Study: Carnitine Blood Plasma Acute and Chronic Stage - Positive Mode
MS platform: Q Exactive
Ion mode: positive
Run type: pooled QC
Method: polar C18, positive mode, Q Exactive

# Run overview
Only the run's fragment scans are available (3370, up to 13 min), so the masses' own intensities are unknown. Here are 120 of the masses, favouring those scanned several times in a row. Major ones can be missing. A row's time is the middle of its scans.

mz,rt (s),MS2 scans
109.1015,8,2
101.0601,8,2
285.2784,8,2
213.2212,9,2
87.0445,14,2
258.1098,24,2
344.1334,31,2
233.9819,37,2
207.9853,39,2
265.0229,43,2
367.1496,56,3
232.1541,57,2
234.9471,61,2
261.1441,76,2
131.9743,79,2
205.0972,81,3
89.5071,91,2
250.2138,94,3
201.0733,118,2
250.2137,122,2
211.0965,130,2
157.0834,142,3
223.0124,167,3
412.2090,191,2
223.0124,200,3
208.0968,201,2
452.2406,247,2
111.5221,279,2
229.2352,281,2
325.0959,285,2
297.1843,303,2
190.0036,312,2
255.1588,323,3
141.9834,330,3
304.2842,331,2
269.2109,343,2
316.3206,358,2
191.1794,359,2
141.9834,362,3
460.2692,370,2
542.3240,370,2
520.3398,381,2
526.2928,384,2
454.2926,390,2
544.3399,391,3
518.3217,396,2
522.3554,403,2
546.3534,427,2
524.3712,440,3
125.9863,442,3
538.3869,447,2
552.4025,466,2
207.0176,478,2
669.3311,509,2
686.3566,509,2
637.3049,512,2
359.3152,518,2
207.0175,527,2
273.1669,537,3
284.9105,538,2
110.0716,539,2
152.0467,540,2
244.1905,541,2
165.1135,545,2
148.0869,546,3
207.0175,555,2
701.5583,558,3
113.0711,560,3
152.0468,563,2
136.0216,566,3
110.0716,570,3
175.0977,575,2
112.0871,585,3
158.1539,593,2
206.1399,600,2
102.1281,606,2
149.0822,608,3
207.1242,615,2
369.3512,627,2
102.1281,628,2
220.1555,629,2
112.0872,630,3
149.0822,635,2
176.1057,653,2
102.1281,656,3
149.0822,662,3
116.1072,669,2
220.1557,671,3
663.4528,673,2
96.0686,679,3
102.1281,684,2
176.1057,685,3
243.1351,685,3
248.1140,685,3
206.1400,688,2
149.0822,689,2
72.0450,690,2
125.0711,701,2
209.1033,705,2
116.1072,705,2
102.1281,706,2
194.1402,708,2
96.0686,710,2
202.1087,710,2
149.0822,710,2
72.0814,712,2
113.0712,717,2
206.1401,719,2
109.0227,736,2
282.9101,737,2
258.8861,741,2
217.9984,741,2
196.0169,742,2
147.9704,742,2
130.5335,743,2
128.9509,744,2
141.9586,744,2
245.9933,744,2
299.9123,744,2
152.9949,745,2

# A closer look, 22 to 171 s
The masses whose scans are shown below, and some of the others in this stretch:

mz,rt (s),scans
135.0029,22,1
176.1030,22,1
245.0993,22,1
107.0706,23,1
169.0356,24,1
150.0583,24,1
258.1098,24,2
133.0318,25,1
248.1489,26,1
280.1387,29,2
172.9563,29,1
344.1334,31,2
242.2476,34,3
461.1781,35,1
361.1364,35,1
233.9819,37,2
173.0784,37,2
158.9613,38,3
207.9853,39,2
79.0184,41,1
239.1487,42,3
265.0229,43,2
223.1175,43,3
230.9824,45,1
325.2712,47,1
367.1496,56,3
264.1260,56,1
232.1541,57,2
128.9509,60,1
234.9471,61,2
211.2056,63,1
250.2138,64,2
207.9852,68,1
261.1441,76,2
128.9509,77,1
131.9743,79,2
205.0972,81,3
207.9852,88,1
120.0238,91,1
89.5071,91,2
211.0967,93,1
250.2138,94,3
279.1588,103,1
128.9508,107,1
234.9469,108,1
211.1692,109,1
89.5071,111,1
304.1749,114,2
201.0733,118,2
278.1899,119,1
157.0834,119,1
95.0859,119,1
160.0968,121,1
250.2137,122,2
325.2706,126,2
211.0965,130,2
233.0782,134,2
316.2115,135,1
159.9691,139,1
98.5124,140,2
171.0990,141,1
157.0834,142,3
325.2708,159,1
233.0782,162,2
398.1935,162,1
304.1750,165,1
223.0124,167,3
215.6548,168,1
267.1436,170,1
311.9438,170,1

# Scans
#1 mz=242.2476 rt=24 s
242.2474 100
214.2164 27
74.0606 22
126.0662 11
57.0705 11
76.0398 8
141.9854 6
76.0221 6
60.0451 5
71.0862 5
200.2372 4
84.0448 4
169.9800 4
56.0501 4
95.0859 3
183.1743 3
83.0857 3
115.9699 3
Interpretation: C15H32NO+; most likely C15H31NO as [M+H]+. No structure assigned.
Fragment ions: m/z 242.2474 precursor; m/z 214.2164 C13H28NO+ (C2H4 lost); m/z 200.2372 C13H30N+ (C2H2O lost); m/z 183.1743 C12H23O+ (C3H9N lost); m/z 95.0859 C7H11+; m/z 83.0857 C6H11+ (C9H21NO lost); m/z 74.0606 C3H8NO+ (C12H24 lost); m/z 71.0862 C5H11+ (C10H21NO lost); m/z 60.0451 C2H6NO+ (C13H26 lost); m/z 57.0705 C4H9+ (C11H23NO lost); m/z 56.0501 C3H6N+ (C12H26O lost)

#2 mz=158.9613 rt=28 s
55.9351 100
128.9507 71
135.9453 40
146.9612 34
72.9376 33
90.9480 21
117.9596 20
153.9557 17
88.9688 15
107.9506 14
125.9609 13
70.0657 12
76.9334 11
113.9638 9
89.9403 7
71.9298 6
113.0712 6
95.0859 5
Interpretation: Reads as salt cluster ion.

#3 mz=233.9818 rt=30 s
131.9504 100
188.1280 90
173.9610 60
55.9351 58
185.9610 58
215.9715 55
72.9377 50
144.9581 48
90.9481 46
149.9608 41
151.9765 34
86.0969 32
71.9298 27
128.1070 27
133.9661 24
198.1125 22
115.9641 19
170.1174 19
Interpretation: Reads as inorganic or metal-containing ion.

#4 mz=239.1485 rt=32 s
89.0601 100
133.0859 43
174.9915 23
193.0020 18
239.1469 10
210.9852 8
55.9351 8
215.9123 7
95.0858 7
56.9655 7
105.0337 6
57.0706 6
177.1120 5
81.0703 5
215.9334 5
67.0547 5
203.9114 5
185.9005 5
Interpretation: Tentatively pentaethylene glycol, OCCOCCOCCOCCOCCO (C10H22O6, [M+H]+).
Fragment ions: m/z 239.1469 precursor; m/z 177.1120 C8H17O4+ (C2H6O2 lost); m/z 133.0859 C6H13O3+ (C4H10O3 lost); m/z 105.0337 C7H5O+; m/z 95.0858 C7H11+; m/z 89.0601 C4H9O2+ (C6H14O4 lost); m/z 81.0703 C6H9+; m/z 67.0547 C5H7+; m/z 57.0706 C4H9+ (C6H14O6 lost)
Candidates for C10H22O6 [M+H]+, with the chance of each: pentaethylene glycol, OCCOCCOCCOCCOCCO, p=0.53; not listed, p=0.47

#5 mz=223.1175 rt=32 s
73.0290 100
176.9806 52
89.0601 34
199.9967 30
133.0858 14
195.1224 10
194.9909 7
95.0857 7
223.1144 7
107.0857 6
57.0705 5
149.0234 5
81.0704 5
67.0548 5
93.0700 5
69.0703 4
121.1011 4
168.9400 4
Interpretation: Tentatively 2-[2-[2-(2-hydroxyethoxy)ethoxy]ethoxy]ethyl formate, O=COCCOCCOCCOCCO (C9H18O6, [M+H]+).
Fragment ions: m/z 195.1224 C8H19O5+ (CO lost); m/z 133.0858 C6H13O3+ (C3H6O3 lost); m/z 107.0857 C8H11+; m/z 95.0857 C7H11+; m/z 93.0700 C7H9+; m/z 89.0601 C4H9O2+ (C5H10O4 lost); m/z 81.0704 C6H9+; m/z 73.0290 C3H5O2+ (C6H14O4 lost); m/z 69.0703 C5H9+ (C4H10O6 lost); m/z 67.0548 C5H7+; m/z 57.0705 C4H9+ (C5H10O6 lost)
Candidates for C9H18O6 [M+H]+, with the chance of each: 2-[2-[2-(2-hydroxyethoxy)ethoxy]ethoxy]ethyl formate, O=COCCOCCOCCOCCO, p=0.70; not listed, p=0.30

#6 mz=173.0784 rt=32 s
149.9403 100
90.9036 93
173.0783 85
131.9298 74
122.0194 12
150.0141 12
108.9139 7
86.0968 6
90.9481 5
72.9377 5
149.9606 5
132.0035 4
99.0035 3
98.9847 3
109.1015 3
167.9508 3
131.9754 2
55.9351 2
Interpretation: Reads as inorganic or metal-containing ion. A better scan would help confirm this.

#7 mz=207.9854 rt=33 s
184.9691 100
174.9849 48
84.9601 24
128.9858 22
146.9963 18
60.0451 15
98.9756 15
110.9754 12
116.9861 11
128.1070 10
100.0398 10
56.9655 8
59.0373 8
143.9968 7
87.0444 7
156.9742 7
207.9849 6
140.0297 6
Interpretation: Probably not a sample metabolite as such: calcium adduct ion, CaC6H6N3OS+.

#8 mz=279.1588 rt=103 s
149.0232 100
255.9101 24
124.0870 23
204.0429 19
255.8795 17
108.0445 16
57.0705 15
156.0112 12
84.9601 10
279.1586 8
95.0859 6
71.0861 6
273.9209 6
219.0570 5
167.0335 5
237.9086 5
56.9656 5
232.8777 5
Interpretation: The ion is C16H23O4+.

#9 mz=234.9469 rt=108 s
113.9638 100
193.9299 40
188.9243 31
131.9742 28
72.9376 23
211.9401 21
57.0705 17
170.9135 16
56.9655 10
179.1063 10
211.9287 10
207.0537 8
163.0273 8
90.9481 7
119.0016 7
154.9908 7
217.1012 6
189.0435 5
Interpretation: Reads as inorganic or metal-containing ion.

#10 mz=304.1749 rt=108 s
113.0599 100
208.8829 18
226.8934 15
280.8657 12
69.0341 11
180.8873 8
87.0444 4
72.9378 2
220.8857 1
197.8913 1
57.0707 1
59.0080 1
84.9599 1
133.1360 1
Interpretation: [M+NH4]+ of C14H22O6, probably C=C(C)C(=O)OCCOCCOCCOC(=O)C(=C)C.
Fragment ions: m/z 113.0599 C6H9O2+ (*CCOC(=O)C(=C)C); m/z 69.0341 C4H5O+ (*C(=O)C(=C)C)
Candidates for C14H22O6 [M+NH4]+, with the chance of each: C=C(C)C(=O)OCCOCCOCCOC(=O)C(=C)C, p=0.74; not listed, p=0.26

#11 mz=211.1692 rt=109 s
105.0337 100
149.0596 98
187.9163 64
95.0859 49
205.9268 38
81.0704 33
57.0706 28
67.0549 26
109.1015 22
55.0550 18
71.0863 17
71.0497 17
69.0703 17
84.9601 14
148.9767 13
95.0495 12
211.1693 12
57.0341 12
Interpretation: The ion is C13H23O2+.

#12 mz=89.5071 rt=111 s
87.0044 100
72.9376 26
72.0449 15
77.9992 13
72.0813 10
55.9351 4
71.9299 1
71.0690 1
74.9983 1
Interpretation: No formula scored well. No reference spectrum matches.

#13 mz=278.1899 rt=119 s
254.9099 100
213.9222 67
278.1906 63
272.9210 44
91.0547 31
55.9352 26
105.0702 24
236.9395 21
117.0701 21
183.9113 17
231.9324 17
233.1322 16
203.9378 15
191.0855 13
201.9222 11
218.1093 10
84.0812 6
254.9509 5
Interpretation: The ion is C20H24N+. Much of the strong signal is not assigned to this ion.

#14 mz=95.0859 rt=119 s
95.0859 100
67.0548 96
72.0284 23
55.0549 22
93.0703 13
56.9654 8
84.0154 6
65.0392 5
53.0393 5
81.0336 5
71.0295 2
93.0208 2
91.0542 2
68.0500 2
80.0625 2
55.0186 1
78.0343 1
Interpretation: Ion formula probably C7H11+. May be an in-source fragment.
Fragment ions: m/z 95.0859 precursor; m/z 67.0548 C5H7+ (C2H4 lost); m/z 65.0392 C5H5+ (C2H6 lost); m/z 55.0549 C4H7+ (C3H4 lost); m/z 53.0393 C4H5+ (C3H6 lost)

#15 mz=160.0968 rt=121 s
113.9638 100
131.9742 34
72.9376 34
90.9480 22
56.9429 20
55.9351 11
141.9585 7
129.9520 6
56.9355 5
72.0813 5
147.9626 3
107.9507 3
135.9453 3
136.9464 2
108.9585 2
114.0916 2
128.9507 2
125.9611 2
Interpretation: The ion is C7H14NO3+. Much of the strong signal is not assigned to this ion.

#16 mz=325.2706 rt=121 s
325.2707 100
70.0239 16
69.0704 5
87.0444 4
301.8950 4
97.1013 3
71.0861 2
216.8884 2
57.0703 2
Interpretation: Small ions: 97.1013 C7H13+, 87.0444 C4H7O2+, 71.0861 C5H11+, 69.0704 C5H9+, 57.0703 C4H9+. No formula scored well. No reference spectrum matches.

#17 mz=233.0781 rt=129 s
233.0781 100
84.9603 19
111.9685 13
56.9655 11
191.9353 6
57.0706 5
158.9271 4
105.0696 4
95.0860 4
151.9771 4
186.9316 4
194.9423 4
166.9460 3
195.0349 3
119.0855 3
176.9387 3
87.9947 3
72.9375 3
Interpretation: The ion is C11H14NaO4+. This ion alone may not settle the call.

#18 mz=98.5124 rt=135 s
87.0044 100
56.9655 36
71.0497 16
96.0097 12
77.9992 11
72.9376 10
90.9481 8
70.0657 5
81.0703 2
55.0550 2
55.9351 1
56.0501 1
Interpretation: No formula scored well. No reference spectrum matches.

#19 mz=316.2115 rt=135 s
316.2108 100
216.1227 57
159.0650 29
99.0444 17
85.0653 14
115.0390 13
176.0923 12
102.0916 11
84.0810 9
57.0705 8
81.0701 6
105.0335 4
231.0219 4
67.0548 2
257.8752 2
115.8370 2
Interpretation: Tentatively COC(=O)CCC(=O)OCCN1C(C)(C)CC(O)CC1(C)C (C16H29NO5, [M+H]+).
Fragment ions: m/z 316.2108 precursor; m/z 216.1227 C10H18NO4+ (C6H12O lost); m/z 176.0923 C7H14NO4+ (C9H16O lost); m/z 159.0650 C7H11O4+ (C9H19NO lost); m/z 115.0390 C5H7O3+; m/z 105.0335 C7H5O+; m/z 102.0916 C5H12NO+; m/z 99.0444 C5H7O2+; m/z 85.0653 C5H9O+; m/z 84.0810 C5H10N+; m/z 81.0701 C6H9+; m/z 67.0548 C5H7+; m/z 57.0705 C4H9+
Candidates for C16H29NO5 [M+H]+, with the chance of each: COC(=O)CCC(=O)OCCN1C(C)(C)CC(O)CC1(C)C, p=0.63; C=C(CC(=O)OC)OOCCN1C(C)(C)CC(O)CC1(C)C, p=0.06; COC(=O)CCC(=O)OCCN1C(C)(C)CCC(O)C1(C)C, p=0.03; not listed, p=0.28

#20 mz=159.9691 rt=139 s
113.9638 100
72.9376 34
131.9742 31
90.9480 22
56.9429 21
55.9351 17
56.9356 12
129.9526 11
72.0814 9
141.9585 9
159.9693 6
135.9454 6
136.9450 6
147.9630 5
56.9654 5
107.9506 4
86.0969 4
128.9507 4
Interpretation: Reads as inorganic or metal-containing ion.

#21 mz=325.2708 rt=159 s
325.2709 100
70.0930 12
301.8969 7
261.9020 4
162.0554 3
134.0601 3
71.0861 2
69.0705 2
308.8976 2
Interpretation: Small ions: 71.0861 C5H11+, 69.0705 C5H9+. No formula scored well. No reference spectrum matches.

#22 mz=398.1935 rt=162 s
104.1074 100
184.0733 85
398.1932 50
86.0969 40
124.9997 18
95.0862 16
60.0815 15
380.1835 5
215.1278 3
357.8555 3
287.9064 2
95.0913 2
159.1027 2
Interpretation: A weak lead: LPC 8:1;O, C16H32NO8P, [M+H]+.
Fragment ions: m/z 398.1932 precursor; m/z 380.1835 C16H31NO7P+ (H2O lost); m/z 184.0733 C5H15NO4P+; m/z 124.9997 C2H6O4P+; m/z 104.1074 C5H14NO+; m/z 95.0862 C7H11+; m/z 86.0969 C5H12N+; m/z 60.0815 C3H10N+

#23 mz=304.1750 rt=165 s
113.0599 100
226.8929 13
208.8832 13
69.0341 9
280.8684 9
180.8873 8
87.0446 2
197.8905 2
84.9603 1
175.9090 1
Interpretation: [M+NH4]+ of C14H22O6, probably C=C(C)C(=O)OCCOCCOCCOC(=O)C(=C)C.
Fragment ions: m/z 113.0599 C6H9O2+ (*CCOC(=O)C(=C)C); m/z 69.0341 C4H5O+ (*C(=O)C(=C)C)
Candidates for C14H22O6 [M+NH4]+, with the chance of each: C=C(C)C(=O)OCCOCCOCCOC(=O)C(=C)C, p=0.74; not listed, p=0.26

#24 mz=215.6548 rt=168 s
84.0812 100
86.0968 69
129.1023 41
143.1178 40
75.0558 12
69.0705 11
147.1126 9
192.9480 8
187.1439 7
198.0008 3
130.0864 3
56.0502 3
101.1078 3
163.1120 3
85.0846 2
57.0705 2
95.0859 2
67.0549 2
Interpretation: No formula scored well. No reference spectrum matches.

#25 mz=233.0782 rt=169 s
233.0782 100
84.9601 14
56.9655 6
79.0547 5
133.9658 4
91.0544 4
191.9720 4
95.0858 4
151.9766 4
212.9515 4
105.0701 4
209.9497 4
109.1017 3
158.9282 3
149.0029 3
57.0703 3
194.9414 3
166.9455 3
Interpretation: The ion is C11H14NaO4+. This ion alone may not settle the call.

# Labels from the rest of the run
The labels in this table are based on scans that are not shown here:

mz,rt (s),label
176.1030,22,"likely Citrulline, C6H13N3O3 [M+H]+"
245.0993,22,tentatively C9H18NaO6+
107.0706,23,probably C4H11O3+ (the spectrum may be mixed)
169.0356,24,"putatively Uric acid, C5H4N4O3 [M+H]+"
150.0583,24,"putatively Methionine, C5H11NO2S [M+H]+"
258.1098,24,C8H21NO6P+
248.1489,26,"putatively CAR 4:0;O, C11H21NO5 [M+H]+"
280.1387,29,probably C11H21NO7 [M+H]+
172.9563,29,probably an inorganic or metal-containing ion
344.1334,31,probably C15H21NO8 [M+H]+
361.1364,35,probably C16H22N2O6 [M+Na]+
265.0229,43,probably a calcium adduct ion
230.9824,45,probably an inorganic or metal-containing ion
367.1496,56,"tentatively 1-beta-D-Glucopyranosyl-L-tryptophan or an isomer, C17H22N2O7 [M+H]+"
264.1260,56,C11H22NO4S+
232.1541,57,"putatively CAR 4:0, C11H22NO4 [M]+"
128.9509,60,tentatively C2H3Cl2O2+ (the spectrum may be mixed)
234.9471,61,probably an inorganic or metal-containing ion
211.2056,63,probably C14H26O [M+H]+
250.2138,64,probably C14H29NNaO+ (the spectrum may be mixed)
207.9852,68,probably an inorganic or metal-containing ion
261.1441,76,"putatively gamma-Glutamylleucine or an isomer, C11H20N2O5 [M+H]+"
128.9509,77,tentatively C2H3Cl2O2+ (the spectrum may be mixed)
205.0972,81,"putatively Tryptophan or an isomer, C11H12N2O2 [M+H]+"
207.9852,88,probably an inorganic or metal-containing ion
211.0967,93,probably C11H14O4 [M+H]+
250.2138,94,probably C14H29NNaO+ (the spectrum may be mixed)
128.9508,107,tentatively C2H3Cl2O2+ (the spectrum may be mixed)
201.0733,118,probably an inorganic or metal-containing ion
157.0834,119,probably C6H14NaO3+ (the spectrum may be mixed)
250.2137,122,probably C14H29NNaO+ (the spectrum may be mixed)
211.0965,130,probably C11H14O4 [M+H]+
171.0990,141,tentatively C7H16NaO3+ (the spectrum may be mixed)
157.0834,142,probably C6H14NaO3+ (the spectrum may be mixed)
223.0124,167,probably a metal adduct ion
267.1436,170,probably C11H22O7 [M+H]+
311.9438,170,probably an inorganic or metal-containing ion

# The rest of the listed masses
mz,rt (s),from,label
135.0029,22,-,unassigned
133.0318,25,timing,probably [M+H-NH3]+ of the molecule that gives 150.0583 (putatively Methionine)
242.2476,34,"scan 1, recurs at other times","probably C15H31NO [M+H]+ (perhaps background, or a peak's tail)"
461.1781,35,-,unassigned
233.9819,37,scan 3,probably an inorganic or metal-containing ion
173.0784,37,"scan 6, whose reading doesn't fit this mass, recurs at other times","unassigned (perhaps background, or a peak's tail)"
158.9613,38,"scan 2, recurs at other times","probably a salt cluster ion (perhaps background, or a peak's tail)"
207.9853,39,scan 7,probably a calcium adduct ion
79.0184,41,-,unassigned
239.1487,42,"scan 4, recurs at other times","tentatively pentaethylene glycol, C10H22O6 [M+H]+, usually a lab contaminant (perhaps background, or a peak's tail)"
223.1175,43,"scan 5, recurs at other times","tentatively 2-[2-[2-(2-hydroxyethoxy)ethoxy]ethoxy]ethyl formate, C9H18O6 [M+H]+, usually a lab contaminant (perhaps background, or a peak's tail)"
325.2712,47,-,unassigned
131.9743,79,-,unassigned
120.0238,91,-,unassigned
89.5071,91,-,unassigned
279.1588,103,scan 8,probably C16H23O4+
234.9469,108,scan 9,probably an inorganic or metal-containing ion
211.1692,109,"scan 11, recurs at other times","probably C13H23O2+ (perhaps background, or a peak's tail)"
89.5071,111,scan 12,unassigned
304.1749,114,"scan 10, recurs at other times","likely C=C(C)C(=O)OCCOCCOCCOC(=O)C(=C)C, C14H22O6 [M+NH4]+, usually a lab contaminant (perhaps background, or a peak's tail)"
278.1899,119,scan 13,probably C20H24N+ (the spectrum may be mixed)
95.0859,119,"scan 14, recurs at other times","tentatively C7H11+ (perhaps background, or a peak's tail)"
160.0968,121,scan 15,probably C7H14NO3+ (the spectrum may be mixed)
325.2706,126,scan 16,unassigned
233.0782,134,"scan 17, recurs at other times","probably C11H14NaO4+ (perhaps background, or a peak's tail)"
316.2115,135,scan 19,"tentatively COC(=O)CCC(=O)OCCN1C(C)(C)CC(O)CC1(C)C, C16H29NO5 [M+H]+, usually a lab contaminant"
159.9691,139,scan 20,probably an inorganic or metal-containing ion
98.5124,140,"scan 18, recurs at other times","unassigned (perhaps background, or a peak's tail)"
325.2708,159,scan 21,unassigned
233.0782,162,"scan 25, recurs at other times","probably C11H14NaO4+ (perhaps background, or a peak's tail)"
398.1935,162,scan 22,"tentatively LPC 8:1;O, C16H32NO8P [M+H]+"
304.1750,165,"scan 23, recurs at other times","likely C=C(C)C(=O)OCCOCCOCCOC(=O)C(=C)C, C14H22O6 [M+NH4]+, usually a lab contaminant (perhaps background, or a peak's tail)"
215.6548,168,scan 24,unassigned

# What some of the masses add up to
- At 24 s, 2 masses probably come from one molecule, putatively Methionine (C5H11NO2S): 150.0583 [M+H]+ and 133.0318 [M+H-NH3]+.